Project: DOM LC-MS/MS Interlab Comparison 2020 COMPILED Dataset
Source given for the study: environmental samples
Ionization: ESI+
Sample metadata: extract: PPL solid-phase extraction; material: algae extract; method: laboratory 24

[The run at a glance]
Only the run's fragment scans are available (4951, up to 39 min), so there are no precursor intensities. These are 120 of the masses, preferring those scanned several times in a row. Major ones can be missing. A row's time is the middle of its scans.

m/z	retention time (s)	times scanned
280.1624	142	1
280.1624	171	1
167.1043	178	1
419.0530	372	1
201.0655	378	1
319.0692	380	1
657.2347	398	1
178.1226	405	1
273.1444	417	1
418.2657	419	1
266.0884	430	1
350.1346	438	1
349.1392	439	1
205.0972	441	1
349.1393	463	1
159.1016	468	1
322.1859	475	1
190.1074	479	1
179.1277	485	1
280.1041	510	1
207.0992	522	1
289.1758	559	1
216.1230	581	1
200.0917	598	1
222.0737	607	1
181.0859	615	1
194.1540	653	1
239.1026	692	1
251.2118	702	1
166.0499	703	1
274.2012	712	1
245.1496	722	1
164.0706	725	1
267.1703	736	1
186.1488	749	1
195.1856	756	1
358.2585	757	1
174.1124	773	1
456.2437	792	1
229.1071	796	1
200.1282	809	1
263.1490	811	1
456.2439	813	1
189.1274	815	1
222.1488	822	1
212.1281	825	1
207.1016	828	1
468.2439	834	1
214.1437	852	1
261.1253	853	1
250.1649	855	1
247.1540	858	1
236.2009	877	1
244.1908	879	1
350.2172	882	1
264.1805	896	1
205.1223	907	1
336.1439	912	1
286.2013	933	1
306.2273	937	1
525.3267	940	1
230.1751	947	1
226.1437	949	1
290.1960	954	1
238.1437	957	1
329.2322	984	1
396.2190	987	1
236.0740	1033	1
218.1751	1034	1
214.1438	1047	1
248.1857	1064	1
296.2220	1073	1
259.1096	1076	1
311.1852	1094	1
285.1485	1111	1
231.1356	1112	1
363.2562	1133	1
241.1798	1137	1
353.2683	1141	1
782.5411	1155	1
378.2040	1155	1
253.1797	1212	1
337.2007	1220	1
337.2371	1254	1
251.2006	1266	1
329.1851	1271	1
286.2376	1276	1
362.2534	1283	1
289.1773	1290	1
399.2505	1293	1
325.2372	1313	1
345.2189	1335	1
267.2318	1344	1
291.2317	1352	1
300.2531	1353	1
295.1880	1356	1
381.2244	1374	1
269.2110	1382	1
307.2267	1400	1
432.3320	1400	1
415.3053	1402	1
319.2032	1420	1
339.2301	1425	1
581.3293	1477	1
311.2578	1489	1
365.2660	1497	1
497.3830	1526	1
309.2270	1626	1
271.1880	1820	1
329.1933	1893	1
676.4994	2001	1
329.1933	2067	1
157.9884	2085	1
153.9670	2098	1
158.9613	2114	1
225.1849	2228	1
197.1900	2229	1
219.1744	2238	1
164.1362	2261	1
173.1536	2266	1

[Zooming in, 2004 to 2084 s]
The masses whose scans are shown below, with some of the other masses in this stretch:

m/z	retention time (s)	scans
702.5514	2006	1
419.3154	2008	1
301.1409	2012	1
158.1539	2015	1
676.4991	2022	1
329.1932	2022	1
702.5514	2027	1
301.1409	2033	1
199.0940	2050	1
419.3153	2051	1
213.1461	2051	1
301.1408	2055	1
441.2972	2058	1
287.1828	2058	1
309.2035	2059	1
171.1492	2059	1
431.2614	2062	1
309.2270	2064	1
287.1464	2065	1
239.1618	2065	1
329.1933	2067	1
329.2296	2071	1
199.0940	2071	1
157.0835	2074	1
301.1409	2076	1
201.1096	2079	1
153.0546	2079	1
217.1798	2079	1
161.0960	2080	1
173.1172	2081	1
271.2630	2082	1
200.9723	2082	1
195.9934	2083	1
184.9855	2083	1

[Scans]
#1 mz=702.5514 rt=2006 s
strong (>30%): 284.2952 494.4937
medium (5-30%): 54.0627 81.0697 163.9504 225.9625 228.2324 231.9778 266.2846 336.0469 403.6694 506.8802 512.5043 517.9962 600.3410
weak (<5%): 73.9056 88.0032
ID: C39H76NO9+; most likely C39H75NO9 as [M+H]+. No structure assigned. Estimated probability 0.81. Class: Sphingolipids.
Fragment ions: 512.5043 C32H66NO3+; 494.4937 C32H64NO2+; 284.2952 C18H38NO+; 266.2846 C18H36N+; 228.2324 C14H30NO+; 88.0032 C2H2NO3+; 81.0697 C6H9+

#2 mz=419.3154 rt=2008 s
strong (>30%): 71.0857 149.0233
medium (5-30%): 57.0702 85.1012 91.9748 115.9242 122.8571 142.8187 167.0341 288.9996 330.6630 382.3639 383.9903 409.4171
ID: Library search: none. Ranked ion formulas (unconfirmed): C26H43O4+, score 0.76. If right, neutral C26H42O4, [M+H]+. If C26H43O4+: assigned product ions: 167.0341 C8H7O4+, 149.0233 C8H5O3+, 85.1012 C6H13+, 71.0857 C5H11+, 57.0702 C4H9+.

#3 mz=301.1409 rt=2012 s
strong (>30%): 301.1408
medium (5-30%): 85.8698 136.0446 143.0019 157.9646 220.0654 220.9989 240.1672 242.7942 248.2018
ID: Ion formula C16H22NaO4+; adduct and structure open. Another ion of the same compound would help confirm this.

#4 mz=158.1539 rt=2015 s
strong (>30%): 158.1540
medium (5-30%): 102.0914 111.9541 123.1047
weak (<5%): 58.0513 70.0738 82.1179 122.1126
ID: C9H20NO+; most likely C9H19NO as [M+H]+. No structure assigned.

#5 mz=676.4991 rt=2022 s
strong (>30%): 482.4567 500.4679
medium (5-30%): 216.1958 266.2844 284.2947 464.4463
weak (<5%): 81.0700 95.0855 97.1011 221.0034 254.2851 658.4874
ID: C36H70NO10+; most likely C36H69NO10 as [M+H]+. No structure assigned. Estimated probability 0.96.
Fragment ions: 500.4679 C30H62NO4+; 482.4567 C30H60NO3+; 464.4463 C30H58NO2+; 284.2947 C18H38NO+; 266.2844 C18H36N+; 216.1958 C12H26NO2+
Ranked candidates for C36H69NO10 [M+H]+: CCCCCCCCCCCCCCCC(O)C(COC1OC(C(=O)O)C(O)C(O)C1O)NC(=O)C(O)CCCCCCCCCC (in silico) (19%); none of these (81%)

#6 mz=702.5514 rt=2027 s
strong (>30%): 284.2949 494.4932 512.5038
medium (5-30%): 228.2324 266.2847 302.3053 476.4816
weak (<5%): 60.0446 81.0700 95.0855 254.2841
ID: C39H76NO9+; most likely C39H75NO9 as [M+H]+. No structure assigned. Estimated probability 0.85. Class: Sphingolipids.
Fragment ions: 512.5038 C32H66NO3+; 494.4932 C32H64NO2+; 476.4816 C32H62NO+; 302.3053 C18H40NO2+; 284.2949 C18H38NO+; 266.2847 C18H36N+; 228.2324 C14H30NO+

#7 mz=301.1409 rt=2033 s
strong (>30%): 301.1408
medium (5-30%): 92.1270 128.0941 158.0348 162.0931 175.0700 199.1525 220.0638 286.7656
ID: Ion formula probably C16H22NaO4+. Another ion of the same compound would help confirm this.

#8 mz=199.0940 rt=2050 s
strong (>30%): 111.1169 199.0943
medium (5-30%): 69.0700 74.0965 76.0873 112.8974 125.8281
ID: Ion formula probably C8H16NaO4+. Estimated probability 0.68.
Fragment ions: 199.0943 precursor; 69.0700 C5H9+

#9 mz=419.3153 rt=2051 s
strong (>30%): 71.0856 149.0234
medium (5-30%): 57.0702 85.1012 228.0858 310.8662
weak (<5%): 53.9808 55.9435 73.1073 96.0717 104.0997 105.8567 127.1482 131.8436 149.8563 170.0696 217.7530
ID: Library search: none. Ranked ion formulas (unconfirmed): C26H43O4+, score 0.72. If right, neutral C26H42O4, [M+H]+. If C26H43O4+: fragments: 149.0234 C8H5O3+, 127.1482 C9H19+, 85.1012 C6H13+, 71.0856 C5H11+, 57.0702 C4H9+.

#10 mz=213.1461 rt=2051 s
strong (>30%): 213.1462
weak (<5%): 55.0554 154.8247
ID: Ion formula C10H22NaO3+; adduct and structure open. Another ion of the same compound would help confirm this.

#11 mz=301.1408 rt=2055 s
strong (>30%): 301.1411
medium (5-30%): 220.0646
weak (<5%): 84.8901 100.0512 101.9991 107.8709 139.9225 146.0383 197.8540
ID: Ion formula probably C16H22NaO4+. Another ion of the same compound would help confirm this.

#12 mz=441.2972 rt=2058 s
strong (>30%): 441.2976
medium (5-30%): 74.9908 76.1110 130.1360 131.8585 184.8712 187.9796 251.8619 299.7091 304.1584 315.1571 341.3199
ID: Ion formula C26H42NaO4+; adduct and structure open. Another ion of the same compound would help confirm this.

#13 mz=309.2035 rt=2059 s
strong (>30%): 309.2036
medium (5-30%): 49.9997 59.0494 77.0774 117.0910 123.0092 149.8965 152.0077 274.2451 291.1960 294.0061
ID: Ion formula probably C16H30NaO4+. The call may need more than this one scan.

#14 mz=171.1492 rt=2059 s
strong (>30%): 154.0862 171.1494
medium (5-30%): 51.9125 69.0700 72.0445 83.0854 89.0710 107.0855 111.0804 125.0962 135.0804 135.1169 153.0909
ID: C9H19N2O+; most likely C9H18N2O as [M+H]+. No structure assigned. This scan alone may not settle the call. Estimated probability 0.89.
Fragment ions: 171.1494 precursor; 125.0962 C8H13O+ loss of CH6N2; 111.0804 C7H11O+ loss of C2H8N2; 107.0855 C8H11+; 89.0710 C3H9N2O+ loss of C6H10; 83.0854 C6H11+ loss of C3H8N2O; 72.0445 C3H6NO+ loss of C6H13N; 69.0700 C5H9+

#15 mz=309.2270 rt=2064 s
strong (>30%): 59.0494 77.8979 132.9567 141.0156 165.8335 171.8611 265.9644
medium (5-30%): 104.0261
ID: Ion formula probably C15H33O6+. This scan alone may not settle the call.

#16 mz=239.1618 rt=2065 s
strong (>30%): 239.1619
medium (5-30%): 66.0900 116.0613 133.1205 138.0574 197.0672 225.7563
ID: Ion formula probably C12H24NaO3+. Another ion of the same compound would help confirm this.

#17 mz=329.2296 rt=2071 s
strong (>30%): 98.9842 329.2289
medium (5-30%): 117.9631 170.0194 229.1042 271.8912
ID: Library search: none. Ranked ion formulas (unconfirmed): C16H34NaO5+, score 0.08.

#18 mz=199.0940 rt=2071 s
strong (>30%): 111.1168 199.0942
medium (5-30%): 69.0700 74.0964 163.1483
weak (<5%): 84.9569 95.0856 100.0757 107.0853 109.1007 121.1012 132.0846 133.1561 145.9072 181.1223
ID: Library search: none. No formula scored well. By mass alone: 69.0700 C5H9+.

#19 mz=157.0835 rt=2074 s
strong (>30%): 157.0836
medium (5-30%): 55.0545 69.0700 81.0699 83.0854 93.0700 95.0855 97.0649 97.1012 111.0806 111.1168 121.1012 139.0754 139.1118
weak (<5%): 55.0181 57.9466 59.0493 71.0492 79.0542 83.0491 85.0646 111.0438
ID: C6H14NaO3+; most likely C6H14O3 as [M+Na]+. No structure assigned.

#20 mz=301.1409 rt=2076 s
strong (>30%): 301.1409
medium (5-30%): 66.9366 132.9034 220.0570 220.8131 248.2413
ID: Ion formula C16H22NaO4+; adduct and structure open. Another ion of the same compound would help confirm this.

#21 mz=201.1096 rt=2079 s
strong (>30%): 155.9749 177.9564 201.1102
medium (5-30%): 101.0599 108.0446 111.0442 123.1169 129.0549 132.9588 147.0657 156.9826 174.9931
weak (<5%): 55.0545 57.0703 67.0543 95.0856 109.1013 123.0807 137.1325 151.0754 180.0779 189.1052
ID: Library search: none. No formula scored well. By mass alone: 129.0549 C6H9O3+, 57.0703 C4H9+.

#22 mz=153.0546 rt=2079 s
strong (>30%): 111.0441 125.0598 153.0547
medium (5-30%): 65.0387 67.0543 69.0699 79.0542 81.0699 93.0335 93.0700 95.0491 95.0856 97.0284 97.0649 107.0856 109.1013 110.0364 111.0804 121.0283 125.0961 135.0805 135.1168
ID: C8H9O3+; most likely C8H8O3 as [M+H]+. No structure assigned. Estimated probability 0.74.
Fragment ions: 153.0547 precursor; 125.0598 C7H9O2+ loss of CO; 121.0283 C7H5O2+ loss of CH4O; 111.0441 C6H7O2+ loss of C2H2O; 97.0649 C6H9O+ loss of C2O2; 97.0284 C5H5O2+ loss of C3H4O; 95.0491 C6H7O+ loss of C2H2O2; 93.0335 C6H5O+ loss of C2H4O2; 81.0699 C6H9+ loss of C2O3; 79.0542 C6H7+ loss of C2H2O3; 69.0699 C5H9+ loss of C3O3; 67.0543 C5H7+ loss of C3H2O3; 65.0387 C5H5+ loss of C3H4O3

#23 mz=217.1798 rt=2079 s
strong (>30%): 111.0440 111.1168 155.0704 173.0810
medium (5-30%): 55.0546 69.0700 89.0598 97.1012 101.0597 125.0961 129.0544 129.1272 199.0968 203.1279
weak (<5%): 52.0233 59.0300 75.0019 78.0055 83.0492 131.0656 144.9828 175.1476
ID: C12H25O3+; most likely C12H24O3 as [M+H]+. No structure assigned.

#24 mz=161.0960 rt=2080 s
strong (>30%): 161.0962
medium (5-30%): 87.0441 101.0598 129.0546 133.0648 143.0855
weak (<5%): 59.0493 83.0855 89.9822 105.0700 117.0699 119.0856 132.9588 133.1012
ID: Ion formula C11H13O+; adduct and structure open.

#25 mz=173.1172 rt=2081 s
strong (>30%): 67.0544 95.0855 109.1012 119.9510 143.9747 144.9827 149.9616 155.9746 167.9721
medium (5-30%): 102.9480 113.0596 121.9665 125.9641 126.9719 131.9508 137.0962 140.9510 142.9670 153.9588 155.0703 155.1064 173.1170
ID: Ion formula C9H17O3+; adduct and structure open. This scan alone may not settle the call.

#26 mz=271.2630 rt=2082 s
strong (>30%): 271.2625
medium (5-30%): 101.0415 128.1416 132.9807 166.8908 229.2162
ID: C17H35O2+; most likely C17H34O2 as [M+H]+. No structure assigned.

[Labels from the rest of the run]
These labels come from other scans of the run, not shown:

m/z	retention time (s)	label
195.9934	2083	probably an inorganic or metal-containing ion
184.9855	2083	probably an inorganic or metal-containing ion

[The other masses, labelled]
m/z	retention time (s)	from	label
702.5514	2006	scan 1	probably C39H75NO9 [M+H]+
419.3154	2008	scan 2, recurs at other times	unlabelled (perhaps background, or a peak's tail)
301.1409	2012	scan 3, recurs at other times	probably C16H22NaO4+ (perhaps background, or a peak's tail)
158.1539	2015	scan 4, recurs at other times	probably C9H19NO [M+H]+ (perhaps background, or a peak's tail)
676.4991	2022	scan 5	probably C36H69NO10 [M+H]+
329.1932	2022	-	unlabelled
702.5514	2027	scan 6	probably C39H75NO9 [M+H]+
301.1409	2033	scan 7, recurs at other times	tentatively C16H22NaO4+ (perhaps background, or a peak's tail)
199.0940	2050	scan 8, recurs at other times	tentatively C8H16NaO4+ (perhaps background, or a peak's tail)
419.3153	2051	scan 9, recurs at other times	unlabelled (perhaps background, or a peak's tail)
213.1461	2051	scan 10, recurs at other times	probably C10H22NaO3+ (perhaps background, or a peak's tail)
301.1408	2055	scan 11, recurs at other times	tentatively C16H22NaO4+ (perhaps background, or a peak's tail)
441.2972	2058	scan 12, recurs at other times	probably C26H42NaO4+ (perhaps background, or a peak's tail)
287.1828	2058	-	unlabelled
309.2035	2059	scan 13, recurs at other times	tentatively C16H30NaO4+ (perhaps background, or a peak's tail)
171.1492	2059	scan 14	probably C9H18N2O [M+H]+
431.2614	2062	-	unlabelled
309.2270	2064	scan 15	tentatively C15H33O6+
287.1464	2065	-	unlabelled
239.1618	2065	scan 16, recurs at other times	tentatively C12H24NaO3+ (perhaps background, or a peak's tail)
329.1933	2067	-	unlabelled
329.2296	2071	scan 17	unlabelled
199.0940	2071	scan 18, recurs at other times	unlabelled (perhaps background, or a peak's tail)
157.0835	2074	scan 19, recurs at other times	probably C6H14O3 [M+Na]+ (perhaps background, or a peak's tail)
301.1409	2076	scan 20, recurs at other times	probably C16H22NaO4+ (perhaps background, or a peak's tail)
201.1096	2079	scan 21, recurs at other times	unlabelled (perhaps background, or a peak's tail)
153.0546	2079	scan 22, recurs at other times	probably C8H8O3 [M+H]+ (perhaps background, or a peak's tail)
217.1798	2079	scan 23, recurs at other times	probably C12H24O3 [M+H]+ (perhaps background, or a peak's tail)
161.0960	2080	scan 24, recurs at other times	probably C11H13O+ (perhaps background, or a peak's tail)
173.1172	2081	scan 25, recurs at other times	probably C9H17O3+ (perhaps background, or a peak's tail)
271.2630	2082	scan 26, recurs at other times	probably C17H34O2 [M+H]+ (perhaps background, or a peak's tail)
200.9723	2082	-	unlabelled